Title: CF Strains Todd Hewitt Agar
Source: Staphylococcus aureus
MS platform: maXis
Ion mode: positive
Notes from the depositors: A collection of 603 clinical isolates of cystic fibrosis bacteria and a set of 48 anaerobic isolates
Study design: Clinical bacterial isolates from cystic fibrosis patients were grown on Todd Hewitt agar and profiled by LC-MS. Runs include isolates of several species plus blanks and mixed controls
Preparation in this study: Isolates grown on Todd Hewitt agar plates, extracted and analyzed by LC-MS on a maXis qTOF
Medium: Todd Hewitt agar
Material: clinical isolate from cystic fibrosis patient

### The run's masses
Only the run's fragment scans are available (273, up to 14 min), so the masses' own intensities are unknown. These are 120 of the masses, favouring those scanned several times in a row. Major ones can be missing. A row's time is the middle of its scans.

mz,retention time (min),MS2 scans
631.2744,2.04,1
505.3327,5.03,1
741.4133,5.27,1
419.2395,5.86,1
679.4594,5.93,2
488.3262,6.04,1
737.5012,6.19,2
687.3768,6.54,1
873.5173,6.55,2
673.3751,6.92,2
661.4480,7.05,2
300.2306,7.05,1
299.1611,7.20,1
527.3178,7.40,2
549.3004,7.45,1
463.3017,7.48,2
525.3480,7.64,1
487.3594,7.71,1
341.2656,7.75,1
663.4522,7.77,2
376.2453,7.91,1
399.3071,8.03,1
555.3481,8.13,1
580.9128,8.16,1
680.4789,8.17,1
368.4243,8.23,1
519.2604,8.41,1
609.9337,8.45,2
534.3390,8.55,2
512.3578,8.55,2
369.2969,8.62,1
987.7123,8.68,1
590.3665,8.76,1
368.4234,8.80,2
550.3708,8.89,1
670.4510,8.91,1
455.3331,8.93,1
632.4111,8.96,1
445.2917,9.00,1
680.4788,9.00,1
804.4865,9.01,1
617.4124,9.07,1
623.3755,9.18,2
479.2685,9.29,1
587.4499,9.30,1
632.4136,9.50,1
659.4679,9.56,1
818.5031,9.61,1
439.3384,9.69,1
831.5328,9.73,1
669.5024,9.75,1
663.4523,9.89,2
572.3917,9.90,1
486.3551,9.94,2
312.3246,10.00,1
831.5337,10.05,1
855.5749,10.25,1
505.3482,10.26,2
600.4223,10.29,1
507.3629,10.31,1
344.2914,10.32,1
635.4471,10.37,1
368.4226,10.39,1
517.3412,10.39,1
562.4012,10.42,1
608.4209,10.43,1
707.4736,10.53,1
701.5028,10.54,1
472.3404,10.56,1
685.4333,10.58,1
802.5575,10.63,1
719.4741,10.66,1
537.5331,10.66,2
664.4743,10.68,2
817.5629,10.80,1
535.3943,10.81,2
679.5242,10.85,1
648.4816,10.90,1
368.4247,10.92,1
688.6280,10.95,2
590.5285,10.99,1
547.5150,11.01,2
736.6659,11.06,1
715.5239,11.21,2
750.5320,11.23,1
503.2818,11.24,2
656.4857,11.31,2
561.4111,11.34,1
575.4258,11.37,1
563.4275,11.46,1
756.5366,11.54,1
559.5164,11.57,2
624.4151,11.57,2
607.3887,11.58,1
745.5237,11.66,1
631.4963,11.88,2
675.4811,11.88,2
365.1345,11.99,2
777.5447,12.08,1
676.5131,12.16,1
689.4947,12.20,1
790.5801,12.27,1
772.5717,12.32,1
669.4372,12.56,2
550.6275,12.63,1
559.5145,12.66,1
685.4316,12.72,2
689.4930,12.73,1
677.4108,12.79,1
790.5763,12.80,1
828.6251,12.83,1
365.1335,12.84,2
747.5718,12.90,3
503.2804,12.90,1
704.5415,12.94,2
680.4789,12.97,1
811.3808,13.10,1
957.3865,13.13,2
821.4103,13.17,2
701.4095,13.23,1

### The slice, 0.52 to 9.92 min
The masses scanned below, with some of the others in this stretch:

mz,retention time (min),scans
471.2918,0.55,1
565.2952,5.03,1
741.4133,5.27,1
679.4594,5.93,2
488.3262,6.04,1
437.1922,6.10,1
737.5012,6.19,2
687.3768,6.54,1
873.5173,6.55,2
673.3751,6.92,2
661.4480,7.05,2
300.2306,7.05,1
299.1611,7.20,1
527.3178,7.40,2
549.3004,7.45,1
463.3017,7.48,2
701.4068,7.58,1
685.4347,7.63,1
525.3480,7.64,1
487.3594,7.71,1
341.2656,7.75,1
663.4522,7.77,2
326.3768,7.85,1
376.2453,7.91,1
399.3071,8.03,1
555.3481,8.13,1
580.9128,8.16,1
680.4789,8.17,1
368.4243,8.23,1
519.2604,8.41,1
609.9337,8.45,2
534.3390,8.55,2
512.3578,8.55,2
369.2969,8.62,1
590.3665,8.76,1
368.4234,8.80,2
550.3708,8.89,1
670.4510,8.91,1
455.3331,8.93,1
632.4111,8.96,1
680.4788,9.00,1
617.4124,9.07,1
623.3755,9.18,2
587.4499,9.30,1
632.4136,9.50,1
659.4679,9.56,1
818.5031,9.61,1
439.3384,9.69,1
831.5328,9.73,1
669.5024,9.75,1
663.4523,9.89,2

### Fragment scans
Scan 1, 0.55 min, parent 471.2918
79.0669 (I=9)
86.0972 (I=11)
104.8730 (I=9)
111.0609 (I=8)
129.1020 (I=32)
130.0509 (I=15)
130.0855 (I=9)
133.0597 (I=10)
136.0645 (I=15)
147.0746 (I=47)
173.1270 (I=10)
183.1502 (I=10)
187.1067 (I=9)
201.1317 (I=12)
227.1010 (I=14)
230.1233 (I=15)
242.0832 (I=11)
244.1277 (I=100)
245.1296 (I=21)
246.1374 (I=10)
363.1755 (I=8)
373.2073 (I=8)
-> Likely formula C21H38N6O6 ([M+H]+, ion C21H39N6O6+). A better scan would help confirm this. Confidence 0.89.
Peaks:
m/z 373.2073 C16H29N4O6+ (C5H10N2 lost)
m/z 244.1277 C10H18N3O4+
m/z 230.1233 C8H16N5O3+
m/z 227.1010 C10H15N2O4+
m/z 187.1067 C8H15N2O3+
m/z 173.1270 C8H17N2O2+
m/z 133.0597 C4H9N2O3+
m/z 130.0855 C6H12NO2+
m/z 129.1020 C6H13N2O+
m/z 86.0972 C5H12N+
Ranked candidates for C21H38N6O6 [M+H]+:
CC(C)C(NC(=O)C(N)CCCCN)C(=O)N1CCCC1C(=O)NC(CCC(N)=O)C(=O)O (in silico): 0.14
none of these: 0.86

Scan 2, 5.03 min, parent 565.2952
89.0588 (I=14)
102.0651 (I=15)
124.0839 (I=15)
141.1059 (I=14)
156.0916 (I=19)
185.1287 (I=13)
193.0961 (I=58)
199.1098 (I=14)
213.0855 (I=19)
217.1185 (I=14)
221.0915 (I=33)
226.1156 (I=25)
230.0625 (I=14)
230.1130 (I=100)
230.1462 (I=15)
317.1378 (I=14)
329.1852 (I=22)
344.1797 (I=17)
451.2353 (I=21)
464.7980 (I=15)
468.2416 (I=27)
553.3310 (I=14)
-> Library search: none. No confident formula. Fragments with one fitting formula: 102.0651 C3H8N3O+, 89.0588 C4H9O2+.

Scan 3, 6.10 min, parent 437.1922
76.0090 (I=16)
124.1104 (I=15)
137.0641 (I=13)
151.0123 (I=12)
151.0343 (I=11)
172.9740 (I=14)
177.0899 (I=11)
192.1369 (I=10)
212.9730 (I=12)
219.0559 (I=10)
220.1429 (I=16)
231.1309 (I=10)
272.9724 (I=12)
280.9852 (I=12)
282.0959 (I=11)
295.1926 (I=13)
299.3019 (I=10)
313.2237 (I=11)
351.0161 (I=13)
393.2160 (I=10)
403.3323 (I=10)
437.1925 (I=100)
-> Ion formula probably C24H30NaO6+. This ion alone may not settle the call. Some main peaks are unassigned, so the spectrum may be mixed.

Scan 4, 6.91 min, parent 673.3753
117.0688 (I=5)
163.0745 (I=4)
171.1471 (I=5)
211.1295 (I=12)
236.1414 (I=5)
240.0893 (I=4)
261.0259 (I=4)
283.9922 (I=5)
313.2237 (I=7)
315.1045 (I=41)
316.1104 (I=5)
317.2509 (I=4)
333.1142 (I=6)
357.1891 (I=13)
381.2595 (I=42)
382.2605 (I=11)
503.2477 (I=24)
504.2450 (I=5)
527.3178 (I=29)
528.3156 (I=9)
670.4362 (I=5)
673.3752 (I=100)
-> Tentatively Rha-Rha-C10-C10, CCCCCCCC(CC(=O)O)OC(=O)CC(CCCCCCC)OC1OC(C)C(O)C(O)C1OC1OC(C)C(O)C(O)C1O or a related isomer (C32H58O13, [M+Na]+). Confidence 0.62.
Peaks:
m/z 673.3752 precursor
m/z 527.3178 C26H48NaO9+ (C6H10O4 lost)
m/z 211.1295 C10H20NaO3+
m/z 163.0745 C10H11O2+
m/z 117.0688 C9H9+

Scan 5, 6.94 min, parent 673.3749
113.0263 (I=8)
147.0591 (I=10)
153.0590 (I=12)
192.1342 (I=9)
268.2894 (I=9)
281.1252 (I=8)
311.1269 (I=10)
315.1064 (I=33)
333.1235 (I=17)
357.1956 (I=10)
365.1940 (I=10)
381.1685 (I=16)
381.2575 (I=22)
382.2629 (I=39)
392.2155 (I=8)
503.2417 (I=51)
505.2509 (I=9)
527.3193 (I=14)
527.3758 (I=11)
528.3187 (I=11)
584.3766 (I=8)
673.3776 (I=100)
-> Tentatively Rha-Rha-C10-C10, CCCCCCCC(CC(=O)O)OC(=O)CC(CCCCCCC)OC1OC(C)C(O)C(O)C1OC1OC(C)C(O)C(O)C1O or a related isomer (C32H58O13, [M+Na]+). A better scan would help confirm this. Confidence 0.61.
Peaks:
m/z 673.3776 precursor
m/z 527.3758 C26H55O10+ (C6H3NaO3 lost)
m/z 503.2417 C22H40NaO11+ (C10H18O2 lost)
m/z 381.2575 C20H38NaO5+

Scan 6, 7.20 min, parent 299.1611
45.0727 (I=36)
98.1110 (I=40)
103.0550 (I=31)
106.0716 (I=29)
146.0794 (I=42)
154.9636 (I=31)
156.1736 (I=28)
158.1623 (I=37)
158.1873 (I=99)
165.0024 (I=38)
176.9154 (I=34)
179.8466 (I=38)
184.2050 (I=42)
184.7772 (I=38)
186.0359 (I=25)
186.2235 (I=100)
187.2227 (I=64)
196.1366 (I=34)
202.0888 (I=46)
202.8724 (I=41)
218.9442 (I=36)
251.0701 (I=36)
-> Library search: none. No confident formula. Fragments with one fitting formula: 156.1736 C10H22N+, 103.0550 C8H7+.

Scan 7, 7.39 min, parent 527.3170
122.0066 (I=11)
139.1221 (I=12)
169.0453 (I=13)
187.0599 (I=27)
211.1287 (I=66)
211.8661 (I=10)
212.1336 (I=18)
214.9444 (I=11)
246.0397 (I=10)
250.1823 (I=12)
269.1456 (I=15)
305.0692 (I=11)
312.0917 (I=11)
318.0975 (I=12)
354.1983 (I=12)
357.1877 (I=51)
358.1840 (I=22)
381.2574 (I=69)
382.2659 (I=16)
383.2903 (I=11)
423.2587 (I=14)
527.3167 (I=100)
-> Composition C26H48NaO9+; not identified further. A better scan would help confirm this.

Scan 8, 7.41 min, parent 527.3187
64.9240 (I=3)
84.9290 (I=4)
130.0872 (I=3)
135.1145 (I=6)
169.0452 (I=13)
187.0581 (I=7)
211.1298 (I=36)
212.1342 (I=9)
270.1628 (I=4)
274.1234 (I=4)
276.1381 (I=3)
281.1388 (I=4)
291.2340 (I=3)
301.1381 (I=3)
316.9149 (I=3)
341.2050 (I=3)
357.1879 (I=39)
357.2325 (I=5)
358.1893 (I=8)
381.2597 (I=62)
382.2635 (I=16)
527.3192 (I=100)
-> Likely Rha-C10-C10, CCCCCCCC(CC(=O)O)OC(=O)CC(CCCCCCC)OC1OC(C)C(O)C(O)C1O or a close isomer (C26H48O9, [M+Na]+). Confidence 0.77.
Peaks:
m/z 527.3192 precursor
m/z 381.2597 C20H38NaO5+ (C6H10O4 lost)
m/z 281.1388 C15H21O5+
m/z 211.1298 C10H20NaO3+
m/z 169.0452 C6H10NaO4+

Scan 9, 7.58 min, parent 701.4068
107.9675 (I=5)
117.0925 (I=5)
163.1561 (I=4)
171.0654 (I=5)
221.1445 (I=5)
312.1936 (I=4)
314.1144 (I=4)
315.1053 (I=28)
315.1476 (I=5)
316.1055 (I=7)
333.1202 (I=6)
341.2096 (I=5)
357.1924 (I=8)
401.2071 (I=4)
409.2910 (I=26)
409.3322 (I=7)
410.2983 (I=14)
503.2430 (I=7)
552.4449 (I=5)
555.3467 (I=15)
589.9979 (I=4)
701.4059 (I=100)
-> Ion formula probably C34H62NaO13+. Confidence 0.79. Likely class: Fatty Acyls.
Peaks:
m/z 701.4059 precursor
m/z 555.3467 C28H52NaO9+ (C6H10O4 lost)
m/z 409.3322 C25H45O4+
m/z 357.1924 C18H29O7+
m/z 171.0654 C8H11O4+
Ranked candidates for C34H62O13 [M+Na]+:
CCCCCCCCCC(CC(=O)O)OC(=O)CC(CCCCCCC)OC1OC(C)C(O)C(O)C1OC1OC(C)C(O)C(O)C1O: 0.08
CCCCCCCCC(CC(=O)O)OC(=O)CC(CCCCCCCC)OC1OC(C)C(O)C(O)C1OC1OC(C)C(O)C(O)C1O: 0.07
CCCCCCCC(C)(CC(=O)O)OC(=O)CC(C)(CCCCCCC)OC1OC(C)C(O)C(O)C1OC1OC(C)C(O)C(O)C1O: 0.05
CCCCCCCCCC(CC(=O)OC(CCCCCCC)CC(=O)O)OC1OC(C)C(O)C(O)C1OC1OC(C)C(O)C(O)C1O: 0.05
none of these: 0.75

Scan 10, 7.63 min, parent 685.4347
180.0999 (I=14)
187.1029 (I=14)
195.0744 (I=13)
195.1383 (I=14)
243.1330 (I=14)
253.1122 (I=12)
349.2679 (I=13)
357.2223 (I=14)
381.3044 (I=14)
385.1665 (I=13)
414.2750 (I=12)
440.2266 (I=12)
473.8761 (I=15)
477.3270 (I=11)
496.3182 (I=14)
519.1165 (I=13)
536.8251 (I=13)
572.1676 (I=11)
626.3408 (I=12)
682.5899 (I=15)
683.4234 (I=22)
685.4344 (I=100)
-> Composition C42H63NaO4P+; not identified further. This ion alone may not settle the call.

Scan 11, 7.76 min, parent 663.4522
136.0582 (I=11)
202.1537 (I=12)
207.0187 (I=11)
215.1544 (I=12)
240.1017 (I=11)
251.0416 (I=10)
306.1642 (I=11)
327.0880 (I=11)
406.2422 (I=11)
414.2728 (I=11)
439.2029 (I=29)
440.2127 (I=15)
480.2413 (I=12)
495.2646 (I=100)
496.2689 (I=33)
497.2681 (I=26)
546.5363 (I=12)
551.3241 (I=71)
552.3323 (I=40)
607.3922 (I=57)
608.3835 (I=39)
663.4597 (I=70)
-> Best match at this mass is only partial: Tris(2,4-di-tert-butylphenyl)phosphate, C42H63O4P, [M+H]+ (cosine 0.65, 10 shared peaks). No confident formula.

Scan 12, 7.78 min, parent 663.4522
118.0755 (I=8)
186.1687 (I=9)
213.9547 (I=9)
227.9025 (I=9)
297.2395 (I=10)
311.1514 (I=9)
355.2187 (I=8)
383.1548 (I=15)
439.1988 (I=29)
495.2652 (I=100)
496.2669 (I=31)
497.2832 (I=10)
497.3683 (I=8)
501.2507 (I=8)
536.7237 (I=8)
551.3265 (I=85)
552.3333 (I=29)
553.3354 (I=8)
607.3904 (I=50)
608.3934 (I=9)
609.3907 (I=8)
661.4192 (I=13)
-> Likely formula C42H63O4P ([M+H]+, ion C42H64O4P+). Confidence 0.81.
Peaks:
m/z 607.3904 C38H56O4P+ (C4H8 lost)
m/z 551.3265 C34H48O4P+ (C8H16 lost)
m/z 497.2832 C30H42O4P+ (C12H22 lost)
m/z 495.2652 C30H40O4P+ (C12H24 lost)
m/z 439.1988 C26H32O4P+
Ranked candidates for C42H63O4P [M+H]+:
Tris(2,4-di-tert-butylphenyl)phosphate, CC(C)(C)c1ccc(OP(=O)(Oc2ccc(C(C)(C)C)cc2C(C)(C)C)Oc2ccc(C(C)(C)C)cc2C(C)(C)C)c(C(C)(C)C)c1: 0.43
tris(2,6-ditert-butylphenyl) phosphate, CC(C)(C)c1cccc(C(C)(C)C)c1OP(=O)(Oc1c(C(C)(C)C)cccc1C(C)(C)C)Oc1c(C(C)(C)C)cccc1C(C)(C)C: 0.05
none of these: 0.52

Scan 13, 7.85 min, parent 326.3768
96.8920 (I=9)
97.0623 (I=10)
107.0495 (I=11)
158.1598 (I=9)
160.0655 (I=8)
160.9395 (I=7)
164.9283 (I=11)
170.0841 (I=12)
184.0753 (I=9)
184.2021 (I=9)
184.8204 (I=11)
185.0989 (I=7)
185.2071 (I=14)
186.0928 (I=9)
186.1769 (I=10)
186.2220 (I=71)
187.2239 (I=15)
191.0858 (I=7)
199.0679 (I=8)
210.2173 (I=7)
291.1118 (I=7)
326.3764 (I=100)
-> Tentatively Didecyl-dimethylammonium, CCCCCCCCCC[N+](C)(C)CCCCCCCCCC or a related isomer (C22H48N, [M]+).

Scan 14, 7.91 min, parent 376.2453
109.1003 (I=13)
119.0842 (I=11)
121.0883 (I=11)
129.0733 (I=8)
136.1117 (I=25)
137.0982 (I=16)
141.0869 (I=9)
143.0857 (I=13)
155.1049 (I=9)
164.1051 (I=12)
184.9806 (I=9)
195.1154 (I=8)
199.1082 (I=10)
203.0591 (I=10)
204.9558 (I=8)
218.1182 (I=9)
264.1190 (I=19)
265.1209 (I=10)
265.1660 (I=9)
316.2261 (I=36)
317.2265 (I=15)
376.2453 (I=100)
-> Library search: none. No confident formula. Fragments with one fitting formula: 143.0857 C11H11+, 136.1117 C9H14N+.

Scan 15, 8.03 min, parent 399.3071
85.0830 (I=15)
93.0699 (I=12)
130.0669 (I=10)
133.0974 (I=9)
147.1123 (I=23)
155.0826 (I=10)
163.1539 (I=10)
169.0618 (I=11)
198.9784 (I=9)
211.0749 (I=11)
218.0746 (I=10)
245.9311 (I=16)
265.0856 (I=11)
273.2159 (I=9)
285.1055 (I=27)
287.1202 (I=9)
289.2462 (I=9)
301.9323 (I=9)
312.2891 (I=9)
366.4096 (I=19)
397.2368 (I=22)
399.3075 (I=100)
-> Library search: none. No confident formula. Fragments with one fitting formula: 163.1539 C6H19N4O+, 93.0699 C7H9+.

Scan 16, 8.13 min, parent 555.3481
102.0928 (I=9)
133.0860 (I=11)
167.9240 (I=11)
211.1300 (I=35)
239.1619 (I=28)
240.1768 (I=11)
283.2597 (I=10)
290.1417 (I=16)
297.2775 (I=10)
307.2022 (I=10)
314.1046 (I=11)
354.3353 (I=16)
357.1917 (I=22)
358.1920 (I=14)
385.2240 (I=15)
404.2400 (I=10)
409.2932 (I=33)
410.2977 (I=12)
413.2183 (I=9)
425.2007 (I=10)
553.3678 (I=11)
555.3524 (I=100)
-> Ion formula probably C28H52NaO9+. A better scan would help confirm this.

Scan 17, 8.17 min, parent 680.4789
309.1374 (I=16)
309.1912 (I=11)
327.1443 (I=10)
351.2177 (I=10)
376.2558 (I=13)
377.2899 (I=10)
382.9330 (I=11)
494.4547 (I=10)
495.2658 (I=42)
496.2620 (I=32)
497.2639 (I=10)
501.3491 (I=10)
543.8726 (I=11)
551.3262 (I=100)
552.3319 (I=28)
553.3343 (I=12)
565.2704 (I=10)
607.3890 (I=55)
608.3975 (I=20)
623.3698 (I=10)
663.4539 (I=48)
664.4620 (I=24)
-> Ion formula probably C42H67NO4P+. Confidence 0.58.
Peaks:
m/z 663.4539 C42H64O4P+ (NH3 lost)
m/z 607.3890 C38H56O4P+ (C4H11N lost)
m/z 551.3262 C34H48O4P+ (C8H19N lost)
m/z 501.3491 C31H50O3P+ (C11H17NO lost)
m/z 496.2620 C29H39NO4P+ (C13H28 lost)
m/z 495.2658 C30H40O4P+ (C12H27N lost)

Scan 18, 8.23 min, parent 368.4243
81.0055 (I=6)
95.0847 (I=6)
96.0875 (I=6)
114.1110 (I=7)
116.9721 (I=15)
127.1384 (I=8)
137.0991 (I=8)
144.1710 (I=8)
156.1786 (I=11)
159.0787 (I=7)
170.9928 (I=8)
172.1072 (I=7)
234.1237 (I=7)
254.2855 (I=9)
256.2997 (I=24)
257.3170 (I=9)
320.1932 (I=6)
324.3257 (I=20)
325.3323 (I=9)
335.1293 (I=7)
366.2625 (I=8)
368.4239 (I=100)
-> Likely formula C25H54N ([M]+, ion C25H54N+).

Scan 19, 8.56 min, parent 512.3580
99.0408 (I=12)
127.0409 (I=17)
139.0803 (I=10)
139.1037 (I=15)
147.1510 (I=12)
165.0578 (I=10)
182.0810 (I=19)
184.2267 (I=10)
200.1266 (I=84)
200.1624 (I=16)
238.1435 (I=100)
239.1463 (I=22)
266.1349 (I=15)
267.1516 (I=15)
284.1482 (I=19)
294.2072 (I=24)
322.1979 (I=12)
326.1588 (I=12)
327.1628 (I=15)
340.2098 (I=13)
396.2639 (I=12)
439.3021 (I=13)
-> Ion formula probably C28H50NO7+. Confidence 0.57.
Peaks:
m/z 439.3021 C25H43O6+ (C3H7NO lost)
m/z 340.2098 C18H30NO5+ (C10H20O2 lost)
m/z 326.1588 C16H24NO6+ (C12H26O lost)
m/z 294.2072 C17H28NO3+
m/z 284.1482 C14H22NO5+
m/z 238.1435 C13H20NO3+
m/z 200.1624 C11H22NO2+
m/z 200.1266 C10H18NO3+
m/z 182.0810 C9H12NO3+

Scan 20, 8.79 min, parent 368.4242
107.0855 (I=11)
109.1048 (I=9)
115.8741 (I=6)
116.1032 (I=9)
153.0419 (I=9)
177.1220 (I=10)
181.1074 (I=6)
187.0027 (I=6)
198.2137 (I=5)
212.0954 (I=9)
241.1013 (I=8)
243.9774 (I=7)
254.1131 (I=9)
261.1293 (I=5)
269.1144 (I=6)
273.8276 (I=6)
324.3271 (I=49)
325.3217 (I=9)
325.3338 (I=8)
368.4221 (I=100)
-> Ion formula probably C25H54N+. A better scan would help confirm this.

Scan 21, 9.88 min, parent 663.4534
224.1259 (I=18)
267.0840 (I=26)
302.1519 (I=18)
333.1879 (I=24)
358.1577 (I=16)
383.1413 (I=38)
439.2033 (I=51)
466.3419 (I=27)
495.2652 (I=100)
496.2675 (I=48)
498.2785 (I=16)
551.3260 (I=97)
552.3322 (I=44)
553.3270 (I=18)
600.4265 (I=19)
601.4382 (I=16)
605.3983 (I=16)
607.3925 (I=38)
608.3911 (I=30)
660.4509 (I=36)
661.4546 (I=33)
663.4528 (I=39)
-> [M+H]+ of C42H63O4P; best candidate, uncertain: Tris(2,4-di-tert-butylphenyl)phosphate, CC(C)(C)c1ccc(OP(=O)(Oc2ccc(C(C)(C)C)cc2C(C)(C)C)Oc2ccc(C(C)(C)C)cc2C(C)(C)C)c(C(C)(C)C)c1.

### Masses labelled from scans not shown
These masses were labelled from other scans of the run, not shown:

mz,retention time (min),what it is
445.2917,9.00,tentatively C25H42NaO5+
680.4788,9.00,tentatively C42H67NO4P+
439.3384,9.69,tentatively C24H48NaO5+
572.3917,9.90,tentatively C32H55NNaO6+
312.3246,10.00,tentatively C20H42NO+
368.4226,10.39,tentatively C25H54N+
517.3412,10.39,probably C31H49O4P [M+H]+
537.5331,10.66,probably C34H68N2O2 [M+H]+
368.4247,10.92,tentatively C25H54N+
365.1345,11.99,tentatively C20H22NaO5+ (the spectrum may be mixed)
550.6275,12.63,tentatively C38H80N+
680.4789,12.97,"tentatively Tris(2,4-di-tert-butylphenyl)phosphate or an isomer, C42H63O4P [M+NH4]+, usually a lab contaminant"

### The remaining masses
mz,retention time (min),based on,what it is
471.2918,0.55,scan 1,probably C21H38N6O6 [M+H]+
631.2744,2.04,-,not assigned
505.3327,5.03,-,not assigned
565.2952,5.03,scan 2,not assigned
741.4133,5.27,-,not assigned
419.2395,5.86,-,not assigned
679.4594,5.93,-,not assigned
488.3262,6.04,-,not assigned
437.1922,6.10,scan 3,tentatively C24H30NaO6+ (the spectrum may be mixed)
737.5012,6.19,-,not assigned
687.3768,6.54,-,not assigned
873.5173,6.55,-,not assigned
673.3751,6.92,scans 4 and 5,"tentatively Rha-Rha-C10-C10 or an isomer, C32H58O13 [M+Na]+"
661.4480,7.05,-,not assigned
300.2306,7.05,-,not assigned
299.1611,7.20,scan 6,not assigned
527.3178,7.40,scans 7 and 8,"likely Rha-C10-C10 or an isomer, C26H48O9 [M+Na]+"
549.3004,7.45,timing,probably [M+2Na-H]+ of the molecule that gives 527.3178 (likely Rha-C10-C10 or an isomer)
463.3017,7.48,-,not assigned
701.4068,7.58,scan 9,tentatively C34H62NaO13+
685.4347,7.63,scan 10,probably C42H63NaO4P+
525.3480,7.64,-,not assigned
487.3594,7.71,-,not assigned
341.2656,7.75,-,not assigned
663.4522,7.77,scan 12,probably C42H63O4P [M+H]+
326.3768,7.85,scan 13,"tentatively Didecyl-dimethylammonium or an isomer, C22H48N [M]+, usually a lab contaminant"
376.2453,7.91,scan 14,not assigned
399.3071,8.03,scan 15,not assigned
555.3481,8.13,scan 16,tentatively C28H52NaO9+
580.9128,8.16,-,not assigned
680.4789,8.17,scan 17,tentatively C42H67NO4P+
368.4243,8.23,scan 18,probably C25H54N [M]+
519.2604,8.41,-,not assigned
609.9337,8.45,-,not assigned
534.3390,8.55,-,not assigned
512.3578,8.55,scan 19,tentatively C28H50NO7+
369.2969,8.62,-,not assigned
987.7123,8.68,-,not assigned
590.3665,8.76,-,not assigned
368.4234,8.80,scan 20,tentatively C25H54N+
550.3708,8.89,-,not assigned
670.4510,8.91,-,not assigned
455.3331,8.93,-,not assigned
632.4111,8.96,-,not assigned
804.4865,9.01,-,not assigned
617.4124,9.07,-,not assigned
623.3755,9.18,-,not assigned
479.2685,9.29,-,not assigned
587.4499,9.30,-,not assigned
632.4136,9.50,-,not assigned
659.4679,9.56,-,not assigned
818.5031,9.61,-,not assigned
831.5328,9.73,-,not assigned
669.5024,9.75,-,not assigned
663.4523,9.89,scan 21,"tentatively Tris(2,4-di-tert-butylphenyl)phosphate, C42H63O4P [M+H]+, usually a lab contaminant"
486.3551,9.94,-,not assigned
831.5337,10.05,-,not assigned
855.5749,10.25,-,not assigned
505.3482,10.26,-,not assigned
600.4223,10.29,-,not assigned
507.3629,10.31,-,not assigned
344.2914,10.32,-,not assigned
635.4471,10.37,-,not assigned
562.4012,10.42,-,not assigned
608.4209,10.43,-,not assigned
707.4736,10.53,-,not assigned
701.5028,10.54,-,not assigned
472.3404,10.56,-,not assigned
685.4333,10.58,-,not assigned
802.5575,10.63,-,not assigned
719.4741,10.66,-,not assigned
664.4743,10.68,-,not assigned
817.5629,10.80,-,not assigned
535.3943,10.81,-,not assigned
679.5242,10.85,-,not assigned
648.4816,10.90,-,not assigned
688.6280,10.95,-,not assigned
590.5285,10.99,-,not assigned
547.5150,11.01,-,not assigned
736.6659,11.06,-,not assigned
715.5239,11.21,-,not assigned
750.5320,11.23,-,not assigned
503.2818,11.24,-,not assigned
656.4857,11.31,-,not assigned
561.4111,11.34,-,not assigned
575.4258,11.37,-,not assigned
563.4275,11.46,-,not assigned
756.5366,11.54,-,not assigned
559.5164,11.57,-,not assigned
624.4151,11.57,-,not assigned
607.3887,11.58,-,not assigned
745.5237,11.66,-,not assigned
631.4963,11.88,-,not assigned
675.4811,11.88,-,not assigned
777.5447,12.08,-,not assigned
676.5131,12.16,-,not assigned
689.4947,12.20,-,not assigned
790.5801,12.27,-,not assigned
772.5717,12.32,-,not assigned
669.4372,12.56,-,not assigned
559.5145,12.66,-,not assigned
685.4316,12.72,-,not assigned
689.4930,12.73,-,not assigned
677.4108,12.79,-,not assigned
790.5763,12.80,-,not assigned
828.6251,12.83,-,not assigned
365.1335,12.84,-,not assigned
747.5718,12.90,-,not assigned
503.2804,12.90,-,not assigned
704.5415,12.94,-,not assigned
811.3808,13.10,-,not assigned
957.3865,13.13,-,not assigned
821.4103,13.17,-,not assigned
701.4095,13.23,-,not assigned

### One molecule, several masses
- At 7.40 min, 2 masses probably come from one molecule, likely Rha-C10-C10 or an isomer (C26H48O9): 527.3178 [M+Na]+ and 549.3004 [M+2Na-H]+.